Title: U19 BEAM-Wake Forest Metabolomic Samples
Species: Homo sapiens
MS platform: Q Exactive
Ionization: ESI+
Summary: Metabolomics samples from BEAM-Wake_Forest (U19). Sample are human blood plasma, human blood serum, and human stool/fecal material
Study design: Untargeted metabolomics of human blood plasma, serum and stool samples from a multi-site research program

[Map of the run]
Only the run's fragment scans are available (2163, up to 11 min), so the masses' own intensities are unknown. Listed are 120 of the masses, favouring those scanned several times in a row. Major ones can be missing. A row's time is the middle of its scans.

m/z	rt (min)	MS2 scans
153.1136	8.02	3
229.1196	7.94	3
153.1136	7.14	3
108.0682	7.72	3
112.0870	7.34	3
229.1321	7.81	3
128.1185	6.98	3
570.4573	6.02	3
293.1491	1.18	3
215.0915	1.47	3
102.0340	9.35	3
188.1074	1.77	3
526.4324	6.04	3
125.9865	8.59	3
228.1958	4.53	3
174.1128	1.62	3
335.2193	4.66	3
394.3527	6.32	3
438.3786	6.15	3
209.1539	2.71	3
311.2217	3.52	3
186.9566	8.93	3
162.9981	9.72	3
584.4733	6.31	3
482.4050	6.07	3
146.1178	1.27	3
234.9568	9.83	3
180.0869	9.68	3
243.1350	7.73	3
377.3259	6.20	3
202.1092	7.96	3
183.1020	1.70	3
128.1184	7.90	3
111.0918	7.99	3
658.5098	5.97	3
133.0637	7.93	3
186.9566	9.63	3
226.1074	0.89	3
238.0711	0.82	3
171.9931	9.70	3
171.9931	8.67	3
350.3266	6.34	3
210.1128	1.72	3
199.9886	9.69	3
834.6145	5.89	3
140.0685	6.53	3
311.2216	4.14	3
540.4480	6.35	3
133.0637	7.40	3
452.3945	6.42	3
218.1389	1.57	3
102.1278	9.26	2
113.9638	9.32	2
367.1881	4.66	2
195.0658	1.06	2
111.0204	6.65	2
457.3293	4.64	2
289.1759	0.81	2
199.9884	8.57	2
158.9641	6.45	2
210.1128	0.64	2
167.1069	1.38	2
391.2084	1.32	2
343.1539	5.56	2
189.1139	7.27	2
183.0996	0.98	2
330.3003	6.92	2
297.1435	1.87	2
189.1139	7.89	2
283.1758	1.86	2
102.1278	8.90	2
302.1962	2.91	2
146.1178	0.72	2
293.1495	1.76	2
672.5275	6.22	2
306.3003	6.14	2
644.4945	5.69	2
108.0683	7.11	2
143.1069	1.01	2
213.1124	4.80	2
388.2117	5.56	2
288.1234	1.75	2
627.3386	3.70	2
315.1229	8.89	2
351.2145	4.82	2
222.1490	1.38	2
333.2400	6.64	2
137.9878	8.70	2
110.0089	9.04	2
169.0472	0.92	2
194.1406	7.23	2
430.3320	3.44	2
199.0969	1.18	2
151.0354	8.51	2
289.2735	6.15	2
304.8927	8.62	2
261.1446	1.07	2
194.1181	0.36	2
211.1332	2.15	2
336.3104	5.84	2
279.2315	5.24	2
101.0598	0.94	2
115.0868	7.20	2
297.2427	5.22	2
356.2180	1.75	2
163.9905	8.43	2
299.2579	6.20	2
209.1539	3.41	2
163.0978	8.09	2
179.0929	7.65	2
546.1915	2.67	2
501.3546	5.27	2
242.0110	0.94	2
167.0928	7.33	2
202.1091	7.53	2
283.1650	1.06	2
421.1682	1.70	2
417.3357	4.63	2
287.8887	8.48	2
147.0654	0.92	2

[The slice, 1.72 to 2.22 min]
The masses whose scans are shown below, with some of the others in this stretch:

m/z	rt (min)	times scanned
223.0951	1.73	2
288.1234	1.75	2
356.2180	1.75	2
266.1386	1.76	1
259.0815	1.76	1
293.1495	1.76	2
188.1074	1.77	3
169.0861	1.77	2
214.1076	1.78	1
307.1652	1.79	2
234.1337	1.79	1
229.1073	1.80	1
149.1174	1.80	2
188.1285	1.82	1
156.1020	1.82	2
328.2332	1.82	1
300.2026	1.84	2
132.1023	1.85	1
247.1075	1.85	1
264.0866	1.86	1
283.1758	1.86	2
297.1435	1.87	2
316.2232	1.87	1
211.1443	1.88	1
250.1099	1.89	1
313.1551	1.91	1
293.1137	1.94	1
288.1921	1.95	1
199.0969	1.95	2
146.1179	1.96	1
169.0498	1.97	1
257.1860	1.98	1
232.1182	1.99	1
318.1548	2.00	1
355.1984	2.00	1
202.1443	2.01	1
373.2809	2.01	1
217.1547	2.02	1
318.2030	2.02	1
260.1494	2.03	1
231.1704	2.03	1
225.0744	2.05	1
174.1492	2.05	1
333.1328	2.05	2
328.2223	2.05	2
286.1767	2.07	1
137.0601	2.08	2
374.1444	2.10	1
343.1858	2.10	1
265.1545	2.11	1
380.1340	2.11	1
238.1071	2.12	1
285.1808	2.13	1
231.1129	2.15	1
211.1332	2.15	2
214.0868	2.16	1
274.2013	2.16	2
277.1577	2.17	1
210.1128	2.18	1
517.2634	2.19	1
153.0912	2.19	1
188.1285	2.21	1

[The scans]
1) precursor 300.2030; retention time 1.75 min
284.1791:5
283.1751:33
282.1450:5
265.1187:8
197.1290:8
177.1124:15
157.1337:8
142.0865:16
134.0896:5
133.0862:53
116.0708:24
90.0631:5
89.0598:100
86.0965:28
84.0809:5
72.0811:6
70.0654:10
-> The ion is C12H30NO7+. Confidence 1.00.
Peak formulas, by exact mass:
- 89.0598 C4H9O2+
- 133.0862 C6H13O3+
- 283.1751 C12H27O7+

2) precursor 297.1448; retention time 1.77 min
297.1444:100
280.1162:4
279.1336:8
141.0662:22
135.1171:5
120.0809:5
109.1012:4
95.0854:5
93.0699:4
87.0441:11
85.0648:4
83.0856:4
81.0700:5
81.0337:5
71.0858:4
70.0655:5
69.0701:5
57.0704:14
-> Ion formula probably C14H21N2O5+. Confidence 0.81.
Peak formulas, by exact mass:
- 57.0704 C4H9+
- 69.0701 C5H9+
- 70.0655 C4H8N+
- 71.0858 C5H11+
- 81.0337 C5H5O+
- 81.0700 C6H9+
- 83.0856 C6H11+
- 85.0648 C5H9O+
- 87.0441 C4H7O2+
- 93.0699 C7H9+
- 95.0854 C7H11+
- 109.1012 C8H13+
- 120.0809 C8H10N+
- 135.1171 C10H15+
- 141.0662 C6H9N2O2+
- 279.1336 C14H19N2O4+
- 297.1444 C14H21N2O5+ (precursor)

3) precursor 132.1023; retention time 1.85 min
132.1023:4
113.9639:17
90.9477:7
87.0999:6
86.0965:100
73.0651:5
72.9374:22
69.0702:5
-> C6H14NO2+; most likely C6H13NO2 as [M+H]+. No structure assigned. Confidence 0.98. Likely class: Carboxylic acids and derivatives.
Peak formulas, by exact mass:
- 69.0702 C5H9+
- 73.0651 C4H9O+
- 86.0965 C5H12N+
- 132.1023 C6H14NO2+ (precursor)
Ranked candidates for C6H13NO2 [M+H]+:
- Leucine, CC(C)CC(N)C(=O)O (0.22)
- Isoleucine, CCC(C)C(N)C(=O)O (0.12)
- Norleucine, CCCCC(N)C(=O)O (0.05)
- something else (0.61)

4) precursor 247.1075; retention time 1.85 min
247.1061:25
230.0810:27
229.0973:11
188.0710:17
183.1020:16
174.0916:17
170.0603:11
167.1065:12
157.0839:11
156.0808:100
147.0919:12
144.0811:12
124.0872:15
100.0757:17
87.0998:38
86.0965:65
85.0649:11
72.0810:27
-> C13H15N2O3+; most likely C13H14N2O3 as [M+H]+. No structure assigned. Confidence 0.93.
Peak formulas, by exact mass:
- 72.0810 C4H10N+
- 85.0649 C5H9O+
- 100.0757 C5H10NO+
- 144.0811 C10H10N+
- 147.0919 C9H11N2+
- 156.0808 C11H10N+
- 170.0603 C11H8NO+
- 174.0916 C11H12NO+
- 188.0710 C11H10NO2+
- 229.0973 C13H13N2O2+
- 230.0810 C13H12NO3+
- 247.1061 C13H15N2O3+ (precursor)
Ranked candidates for C13H14N2O3 [M+H]+:
- O=C(O)C1Cc2c([nH]c3ccccc23)C(CO)N1 (0.20)
- something else (0.80)

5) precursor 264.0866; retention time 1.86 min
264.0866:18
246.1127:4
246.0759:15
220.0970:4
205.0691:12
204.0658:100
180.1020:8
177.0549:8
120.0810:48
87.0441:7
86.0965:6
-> C13H14NO5+; most likely C13H13NO5 as [M+H]+. No structure assigned. Confidence 0.74.
Peak formulas, by exact mass:
- 87.0441 C4H7O2+
- 120.0810 C8H10N+
- 177.0549 C10H9O3+
- 180.1020 C10H14NO2+
- 204.0658 C11H10NO3+
- 220.0970 C12H14NO3+
- 246.0759 C13H12NO4+
- 264.0866 C13H14NO5+ (precursor)

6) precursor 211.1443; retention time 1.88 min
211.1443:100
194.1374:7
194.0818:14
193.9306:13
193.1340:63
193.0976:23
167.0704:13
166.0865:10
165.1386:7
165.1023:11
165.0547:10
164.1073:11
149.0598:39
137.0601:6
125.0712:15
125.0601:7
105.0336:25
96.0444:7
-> The ion is C11H19N2O2+. Confidence 1.00.
Peak formulas, by exact mass:
- 96.0444 C5H6NO+
- 105.0336 C7H5O+
- 125.0601 C7H9O2+
- 125.0712 C6H9N2O+
- 137.0601 C8H9O2+
- 164.1073 C10H14NO+
- 165.1023 C9H13N2O+
- 165.1386 C10H17N2+
- 166.0865 C9H12NO2+
- 193.1340 C11H17N2O+
- 211.1443 C11H19N2O2+ (precursor)

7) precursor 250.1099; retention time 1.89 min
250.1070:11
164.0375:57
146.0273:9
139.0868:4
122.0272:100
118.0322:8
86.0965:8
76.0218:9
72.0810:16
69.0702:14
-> C10H20NO4S+; most likely C10H19NO4S as [M+H]+. No structure assigned. Confidence 0.94.
Peak formulas, by exact mass:
- 69.0702 C5H9+
- 72.0810 C4H10N+
- 76.0218 C2H6NS+
- 86.0965 C5H12N+
- 118.0322 C4H8NOS+
- 122.0272 C3H8NO2S+
- 146.0273 C5H8NO2S+
- 164.0375 C5H10NO3S+
Ranked candidates for C10H19NO4S [M+H]+:
- N-acetylfelinine*, CC(=O)NC(CSC(C)(C)CCO)C(=O)O (0.17)
- CC(=O)NC(CSCCC(C)(C)O)C(=O)O (0.04)
- something else (0.79)

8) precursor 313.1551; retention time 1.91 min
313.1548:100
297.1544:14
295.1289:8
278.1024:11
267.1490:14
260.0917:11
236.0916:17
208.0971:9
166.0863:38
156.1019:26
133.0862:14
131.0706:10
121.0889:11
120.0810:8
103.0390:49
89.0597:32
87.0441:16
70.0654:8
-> Likely Phe-Phe, NC(Cc1ccccc1)C(=O)NC(Cc1ccccc1)C(=O)O or a close isomer (C18H20N2O3, [M+H]+). Confidence 0.74.
Peak formulas, by exact mass:
- 70.0654 C4H8N+
- 87.0441 C4H7O2+
- 103.0390 C4H7O3+
- 120.0810 C8H10N+
- 121.0889 C8H11N+•
- 131.0706 C6H11O3+
- 156.1019 C8H14NO2+
- 166.0863 C9H12NO2+
- 208.0971 C11H14NO3+
- 267.1490 C17H19N2O+
- 313.1548 C18H21N2O3+ (precursor)
Ranked candidates for C18H20N2O3 [M+H]+:
- Phe-Phe, NC(Cc1ccccc1)C(=O)NC(Cc1ccccc1)C(=O)O (0.48)
- something else (0.52)

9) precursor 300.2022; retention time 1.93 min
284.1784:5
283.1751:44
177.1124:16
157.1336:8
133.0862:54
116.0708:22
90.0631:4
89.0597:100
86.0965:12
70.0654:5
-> The ion is C12H30NO7+. Confidence 1.00. Likely class: Organooxygen compounds.
Peak formulas, by exact mass:
- 89.0597 C4H9O2+
- 133.0862 C6H13O3+
- 283.1751 C12H27O7+

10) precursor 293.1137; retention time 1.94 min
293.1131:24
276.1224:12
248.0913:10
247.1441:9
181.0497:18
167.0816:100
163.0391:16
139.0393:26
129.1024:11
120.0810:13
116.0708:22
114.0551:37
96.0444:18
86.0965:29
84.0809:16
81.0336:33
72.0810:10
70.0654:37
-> C14H17N2O5+; most likely C14H16N2O5 as [M+H]+. No structure assigned. Confidence 0.75.
Peak formulas, by exact mass:
- 70.0654 C4H8N+
- 72.0810 C4H10N+
- 81.0336 C5H5O+
- 84.0809 C5H10N+
- 86.0965 C5H12N+
- 96.0444 C5H6NO+
- 114.0551 C5H8NO2+
- 116.0708 C5H10NO2+
- 120.0810 C8H10N+
- 129.1024 C6H13N2O+
- 139.0393 C7H7O3+
- 163.0391 C9H7O3+
- 167.0816 C8H11N2O2+
- 181.0497 C9H9O4+
- 248.0913 C13H14NO4+
- 293.1131 C14H17N2O5+ (precursor)

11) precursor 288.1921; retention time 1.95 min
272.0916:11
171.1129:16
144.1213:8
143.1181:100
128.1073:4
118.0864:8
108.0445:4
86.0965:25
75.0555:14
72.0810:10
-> C13H26N3O4+; most likely C13H25N3O4 as [M+H]+. No structure assigned. Confidence 0.96.
Peak formulas, by exact mass:
- 72.0810 C4H10N+
- 75.0555 C2H7N2O+
- 86.0965 C5H12N+
- 108.0445 C6H6NO+
- 118.0864 C5H12NO2+
- 128.1073 C7H14NO+
- 143.1181 C7H15N2O+
- 171.1129 C8H15N2O2+
Ranked candidates for C13H25N3O4 [M+H]+:
- Gly-Ile-Val, CCC(C)C(NC(=O)CN)C(=O)NC(C(=O)O)C(C)C (0.23)
- Gly-Leu-Val, CC(C)CC(NC(=O)CN)C(=O)NC(C(=O)O)C(C)C (0.07)
- something else (0.70)

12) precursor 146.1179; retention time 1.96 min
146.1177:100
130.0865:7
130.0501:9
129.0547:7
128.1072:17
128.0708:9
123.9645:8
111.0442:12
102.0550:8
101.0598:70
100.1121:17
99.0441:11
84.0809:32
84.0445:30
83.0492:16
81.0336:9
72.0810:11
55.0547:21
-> The ion is C7H16NO2+. Confidence 1.00.
Peak formulas, by exact mass:
- 55.0547 C4H7+
- 72.0810 C4H10N+
- 83.0492 C5H7O+
- 84.0445 C4H6NO+
- 84.0809 C5H10N+
- 100.1121 C6H14N+
- 101.0598 C5H9O2+
- 102.0550 C4H8NO2+
- 128.1072 C7H14NO+
- 130.0865 C6H12NO2+
- 146.1177 C7H16NO2+ (precursor)

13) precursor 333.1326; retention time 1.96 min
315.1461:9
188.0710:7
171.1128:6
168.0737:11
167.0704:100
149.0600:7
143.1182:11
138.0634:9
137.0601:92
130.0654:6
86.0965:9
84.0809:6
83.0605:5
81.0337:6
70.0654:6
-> The ion is C18H21O6+. Confidence 1.00.
Peak formulas, by exact mass:
- 81.0337 C5H5O+
- 137.0601 C8H9O2+
- 149.0600 C9H9O2+
- 167.0704 C9H11O3+

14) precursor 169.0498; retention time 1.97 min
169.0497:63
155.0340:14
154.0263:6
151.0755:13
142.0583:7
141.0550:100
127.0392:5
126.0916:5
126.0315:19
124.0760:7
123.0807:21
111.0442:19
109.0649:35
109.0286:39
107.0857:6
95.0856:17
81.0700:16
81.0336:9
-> C8H9O4+; most likely C8H8O4 as [M+H]+. No structure assigned. Confidence 0.96.
Peak formulas, by exact mass:
- 81.0336 C5H5O+
- 81.0700 C6H9+
- 109.0286 C6H5O2+
- 111.0442 C6H7O2+
- 126.0315 C6H6O3+•
- 127.0392 C6H7O3+
- 141.0550 C7H9O3+
- 155.0340 C7H7O4+
- 169.0497 C8H9O4+ (precursor)
Ranked candidates for C8H8O4 [M+H]+:
- 2,6-Dimethoxyquinone, COC1=CC(=O)C=C(OC)C1=O (0.18)
- 2,5-Dimethoxy-1,4-benzoquinone, COC1=CC(=O)C(OC)=CC1=O (0.14)
- 4,5-dimethoxycyclohexa-3,5-diene-1,2-dione, COC1=CC(=O)C(=O)C=C1OC (0.05)
- 3,5-dimethoxycyclohexa-3,5-diene-1,2-dione, COC1=CC(=O)C(=O)C(OC)=C1 (0.04)
- something else (0.59)

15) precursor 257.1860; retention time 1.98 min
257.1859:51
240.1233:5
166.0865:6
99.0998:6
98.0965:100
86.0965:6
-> C13H25N2O3+; most likely C13H24N2O3 as [M+H]+. No structure assigned. Confidence 0.91.
Peak formulas, by exact mass:
- 86.0965 C5H12N+
- 98.0965 C6H12N+
- 257.1859 C13H25N2O3+ (precursor)

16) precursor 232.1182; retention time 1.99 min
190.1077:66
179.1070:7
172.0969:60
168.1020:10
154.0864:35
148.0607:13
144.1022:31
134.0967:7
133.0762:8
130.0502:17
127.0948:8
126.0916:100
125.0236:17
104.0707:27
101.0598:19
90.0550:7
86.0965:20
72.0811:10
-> C10H18NO5+; most likely C10H17NO5 as [M+H]+. No structure assigned. Confidence 0.95.
Peak formulas, by exact mass:
- 72.0811 C4H10N+
- 86.0965 C5H12N+
- 90.0550 C3H8NO2+
- 101.0598 C5H9O2+
- 104.0707 C4H10NO2+
- 125.0236 C6H5O3+
- 126.0916 C7H12NO+
- 130.0502 C5H8NO3+
- 134.0967 C9H12N+
- 144.1022 C7H14NO2+
- 148.0607 C5H10NO4+
- 154.0864 C8H12NO2+
- 168.1020 C9H14NO2+
- 172.0969 C8H14NO3+
- 190.1077 C8H16NO4+

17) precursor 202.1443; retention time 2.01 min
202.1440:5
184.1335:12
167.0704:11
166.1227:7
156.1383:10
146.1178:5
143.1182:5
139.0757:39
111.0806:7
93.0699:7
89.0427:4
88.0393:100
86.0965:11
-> Ion formula probably C10H20NO3+. Confidence 0.81.
Peak formulas, by exact mass:
- 86.0965 C5H12N+
- 88.0393 C3H6NO2+
- 93.0699 C7H9+
- 111.0806 C7H11O+
- 139.0757 C8H11O2+
- 146.1178 C7H16NO2+
- 156.1383 C9H18NO+
- 166.1227 C10H16NO+
- 184.1335 C10H18NO2+
- 202.1440 C10H20NO3+ (precursor)

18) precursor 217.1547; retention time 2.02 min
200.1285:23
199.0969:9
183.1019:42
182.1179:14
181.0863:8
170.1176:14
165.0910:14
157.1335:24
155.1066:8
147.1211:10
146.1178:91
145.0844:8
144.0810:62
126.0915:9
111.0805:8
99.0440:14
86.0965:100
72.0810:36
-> C10H21N2O3+; most likely C10H20N2O3 as [M+H]+. No structure assigned. Confidence 0.94. Likely class: Carboxylic acids and derivatives.
Peak formulas, by exact mass:
- 72.0810 C4H10N+
- 86.0965 C5H12N+
- 99.0440 C5H7O2+
- 111.0805 C7H11O+
- 126.0915 C7H12NO+
- 146.1178 C7H16NO2+
- 155.1066 C9H15O2+
- 157.1335 C8H17N2O+
- 170.1176 C9H16NO2+
- 182.1179 C10H16NO2+
- 200.1285 C10H18NO3+
Ranked candidates for C10H20N2O3 [M+H]+:
- COC(=O)C(CC(C)C)NC(=O)C(C)N (in silico) (0.07)
- CCC(C)C(NC(=O)C(C)N)C(=O)OC (in silico) (0.03)
- something else (0.90)

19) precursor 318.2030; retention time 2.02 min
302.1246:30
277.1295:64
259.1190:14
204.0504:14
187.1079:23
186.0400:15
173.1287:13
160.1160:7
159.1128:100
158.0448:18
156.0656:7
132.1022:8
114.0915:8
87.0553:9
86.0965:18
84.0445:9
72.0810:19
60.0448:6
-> C14H28N3O5+; most likely C14H27N3O5 as [M+H]+. No structure assigned. Confidence 0.96. Likely class: Carboxylic acids and derivatives.
Peak formulas, by exact mass:
- 60.0448 C2H6NO+
- 72.0810 C4H10N+
- 84.0445 C4H6NO+
- 86.0965 C5H12N+
- 87.0553 C3H7N2O+
- 114.0915 C6H12NO+
- 132.1022 C6H14NO2+
- 156.0656 C7H10NO3+
- 158.0448 C6H8NO4+
- 159.1128 C7H15N2O2+
- 173.1287 C8H17N2O2+
- 187.1079 C8H15N2O3+
Ranked candidates for C14H27N3O5 [M+H]+:
- Ser-Val-Leu, CC(C)CC(NC(=O)C(NC(=O)C(N)CO)C(C)C)C(=O)O (0.06)
- Ser-Val-Ile, CCC(C)C(NC(=O)C(NC(=O)C(N)CO)C(C)C)C(=O)O (0.06)
- something else (0.88)

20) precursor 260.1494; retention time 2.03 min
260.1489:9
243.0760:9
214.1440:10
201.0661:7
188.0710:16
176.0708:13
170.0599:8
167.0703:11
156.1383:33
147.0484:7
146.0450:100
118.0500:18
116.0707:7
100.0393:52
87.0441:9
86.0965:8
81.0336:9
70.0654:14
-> C12H22NO5+; most likely C12H21NO5 as [M+H]+. No structure assigned. Confidence 0.92.
Peak formulas, by exact mass:
- 70.0654 C4H8N+
- 81.0336 C5H5O+
- 86.0965 C5H12N+
- 87.0441 C4H7O2+
- 100.0393 C4H6NO2+
- 116.0707 C5H10NO2+
- 118.0500 C4H8NO3+
- 146.0450 C5H8NO4+
- 156.1383 C9H18NO+
- 167.0703 C9H11O3+
- 176.0708 C10H10NO2+
- 214.1440 C11H20NO3+
- 260.1489 C12H22NO5+ (precursor)

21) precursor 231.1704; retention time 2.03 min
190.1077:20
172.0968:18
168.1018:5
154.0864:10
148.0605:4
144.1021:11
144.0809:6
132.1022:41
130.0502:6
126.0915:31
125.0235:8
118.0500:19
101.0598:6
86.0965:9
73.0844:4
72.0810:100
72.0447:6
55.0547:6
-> C11H23N2O3+; most likely C11H22N2O3 as [M+H]+. No structure assigned. Confidence 0.98. Likely class: Carboxylic acids and derivatives.
Peak formulas, by exact mass:
- 55.0547 C4H7+
- 72.0447 C3H6NO+
- 72.0810 C4H10N+
- 86.0965 C5H12N+
- 101.0598 C5H9O2+
- 118.0500 C4H8NO3+
- 125.0235 C6H5O3+
- 126.0915 C7H12NO+
- 130.0502 C5H8NO3+
- 132.1022 C6H14NO2+
- 144.1021 C7H14NO2+
- 154.0864 C8H12NO2+
- 168.1018 C9H14NO2+
- 172.0968 C8H14NO3+

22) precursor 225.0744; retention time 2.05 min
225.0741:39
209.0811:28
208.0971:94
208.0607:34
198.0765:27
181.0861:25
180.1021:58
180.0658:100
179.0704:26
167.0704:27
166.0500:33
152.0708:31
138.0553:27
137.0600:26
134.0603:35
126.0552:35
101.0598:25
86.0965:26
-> By mass alone: 152.0708 C8H10NO2+, 137.0600 C8H9O2+, 101.0598 C5H9O2+.

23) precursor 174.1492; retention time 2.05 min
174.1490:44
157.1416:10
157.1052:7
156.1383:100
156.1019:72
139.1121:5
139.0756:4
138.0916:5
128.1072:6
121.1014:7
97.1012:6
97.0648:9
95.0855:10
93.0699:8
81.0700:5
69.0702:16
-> The ion is C9H20NO2+. Confidence 1.00.
Peak formulas, by exact mass:
- 69.0702 C5H9+
- 81.0700 C6H9+
- 93.0699 C7H9+
- 95.0855 C7H11+
- 97.0648 C6H9O+
- 97.1012 C7H13+
- 121.1014 C9H13+
- 128.1072 C7H14NO+
- 139.1121 C9H15O+
- 156.1383 C9H18NO+
- 174.1490 C9H20NO2+ (precursor)
Ranked candidates for C9H19NO2 [M+H]+:
- 9-aminononanoic acid, NCCCCCCCCC(=O)O (0.20)
- something else (0.80)

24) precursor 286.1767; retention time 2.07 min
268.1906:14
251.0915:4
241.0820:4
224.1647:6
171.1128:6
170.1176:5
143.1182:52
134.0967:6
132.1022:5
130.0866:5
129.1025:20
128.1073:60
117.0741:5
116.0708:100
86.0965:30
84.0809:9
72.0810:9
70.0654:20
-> C13H24N3O4+; most likely C13H23N3O4 as [M+H]+. No structure assigned. Confidence 0.95. Likely class: Carboxylic acids and derivatives.
Peak formulas, by exact mass:
- 70.0654 C4H8N+
- 72.0810 C4H10N+
- 84.0809 C5H10N+
- 86.0965 C5H12N+
- 116.0708 C5H10NO2+
- 128.1073 C7H14NO+
- 129.1025 C6H13N2O+
- 130.0866 C6H12NO2+
- 132.1022 C6H14NO2+
- 134.0967 C9H12N+
- 143.1182 C7H15N2O+
- 170.1176 C9H16NO2+
- 171.1128 C8H15N2O2+
Ranked candidates for C13H23N3O4 [M+H]+:
- Gly-Ile-Pro, CCC(C)C(NC(=O)CN)C(=O)N1CCCC1C(=O)O (0.50)
- Gly-Leu-Pro, CC(C)CC(NC(=O)CN)C(=O)N1CCCC1C(=O)O (0.07)
- something else (0.43)

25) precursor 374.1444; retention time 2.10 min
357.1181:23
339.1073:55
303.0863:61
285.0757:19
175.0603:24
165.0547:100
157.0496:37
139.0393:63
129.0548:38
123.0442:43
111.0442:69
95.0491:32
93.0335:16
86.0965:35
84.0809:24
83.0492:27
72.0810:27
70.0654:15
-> The ion is C16H24NO9+. Confidence 1.00.
Peak formulas, by exact mass:
- 83.0492 C5H7O+
- 93.0335 C6H5O+
- 95.0491 C6H7O+
- 111.0442 C6H7O2+
- 123.0442 C7H7O2+
- 129.0548 C6H9O3+
- 139.0393 C7H7O3+
- 157.0496 C7H9O4+
- 165.0547 C9H9O3+
- 175.0603 C7H11O5+
- 285.0757 C16H13O5+
- 303.0863 C16H15O6+
- 339.1073 C16H19O8+
- 357.1181 C16H21O9+

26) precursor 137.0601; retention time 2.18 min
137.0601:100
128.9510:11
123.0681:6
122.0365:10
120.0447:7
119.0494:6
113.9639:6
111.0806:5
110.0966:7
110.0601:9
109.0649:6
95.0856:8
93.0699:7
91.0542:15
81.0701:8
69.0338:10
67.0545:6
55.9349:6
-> The ion is C8H9O2+.

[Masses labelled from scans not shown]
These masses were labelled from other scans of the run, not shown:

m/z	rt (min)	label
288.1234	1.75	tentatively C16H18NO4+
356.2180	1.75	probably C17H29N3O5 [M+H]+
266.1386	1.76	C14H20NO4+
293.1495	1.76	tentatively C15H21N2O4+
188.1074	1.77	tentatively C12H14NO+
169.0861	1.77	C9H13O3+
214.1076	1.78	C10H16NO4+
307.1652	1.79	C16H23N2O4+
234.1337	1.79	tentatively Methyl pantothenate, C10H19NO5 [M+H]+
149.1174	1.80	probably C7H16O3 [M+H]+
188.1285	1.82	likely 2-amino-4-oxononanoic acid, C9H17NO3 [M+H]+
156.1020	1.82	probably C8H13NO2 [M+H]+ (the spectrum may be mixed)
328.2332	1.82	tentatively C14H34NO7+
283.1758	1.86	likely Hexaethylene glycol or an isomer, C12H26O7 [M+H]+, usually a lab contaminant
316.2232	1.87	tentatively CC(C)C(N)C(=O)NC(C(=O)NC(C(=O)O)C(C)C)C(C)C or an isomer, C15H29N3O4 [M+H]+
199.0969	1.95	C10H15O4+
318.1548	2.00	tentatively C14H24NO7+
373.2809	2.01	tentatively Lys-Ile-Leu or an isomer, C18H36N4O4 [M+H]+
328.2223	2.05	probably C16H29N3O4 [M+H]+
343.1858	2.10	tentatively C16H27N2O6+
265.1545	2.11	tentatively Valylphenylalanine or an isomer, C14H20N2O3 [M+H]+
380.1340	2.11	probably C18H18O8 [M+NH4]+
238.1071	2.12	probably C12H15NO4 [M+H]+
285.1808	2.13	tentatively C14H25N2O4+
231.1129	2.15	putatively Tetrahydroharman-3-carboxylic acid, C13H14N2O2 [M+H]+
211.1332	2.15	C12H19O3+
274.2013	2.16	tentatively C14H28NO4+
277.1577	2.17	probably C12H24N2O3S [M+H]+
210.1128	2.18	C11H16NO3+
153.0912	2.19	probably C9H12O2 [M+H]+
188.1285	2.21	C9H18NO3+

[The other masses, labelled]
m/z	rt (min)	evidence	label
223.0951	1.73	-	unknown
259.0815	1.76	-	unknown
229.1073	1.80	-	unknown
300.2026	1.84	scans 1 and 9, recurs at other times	C12H30NO7+ (perhaps background, or a peak's tail)
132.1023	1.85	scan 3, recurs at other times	probably C6H13NO2 [M+H]+ (perhaps background, or a peak's tail)
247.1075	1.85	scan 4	probably C13H14N2O3 [M+H]+
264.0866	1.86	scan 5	probably C13H13NO5 [M+H]+
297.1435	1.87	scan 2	tentatively C14H21N2O5+
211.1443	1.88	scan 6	C11H19N2O2+
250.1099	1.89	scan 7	probably C10H19NO4S [M+H]+
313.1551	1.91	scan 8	likely Phe-Phe or an isomer, C18H20N2O3 [M+H]+
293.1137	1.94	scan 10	probably C14H16N2O5 [M+H]+
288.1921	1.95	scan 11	probably C13H25N3O4 [M+H]+
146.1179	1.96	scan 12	C7H16NO2+
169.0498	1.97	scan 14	probably C8H8O4 [M+H]+
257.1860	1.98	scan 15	probably C13H24N2O3 [M+H]+
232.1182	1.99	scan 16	probably C10H17NO5 [M+H]+
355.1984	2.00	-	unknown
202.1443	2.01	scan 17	tentatively C10H20NO3+
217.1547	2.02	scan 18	probably C10H20N2O3 [M+H]+
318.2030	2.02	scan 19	probably C14H27N3O5 [M+H]+
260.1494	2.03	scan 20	probably C12H21NO5 [M+H]+
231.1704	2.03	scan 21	probably C11H22N2O3 [M+H]+
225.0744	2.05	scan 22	unknown
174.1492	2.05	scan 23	C9H20NO2+
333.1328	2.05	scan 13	C18H21O6+
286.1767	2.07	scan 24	probably C13H23N3O4 [M+H]+
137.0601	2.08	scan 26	probably C8H9O2+
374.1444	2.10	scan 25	C16H24NO9+
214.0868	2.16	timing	probably [M+H-NH3]+ of the molecule that gives 231.1129 (putatively Tetrahydroharman-3-carboxylic acid)
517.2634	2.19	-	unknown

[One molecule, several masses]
- At 2.15 min, 2 masses probably come from one molecule, putatively Tetrahydroharman-3-carboxylic acid (C13H14N2O2): 231.1129 [M+H]+ and 214.0868 [M+H-NH3]+.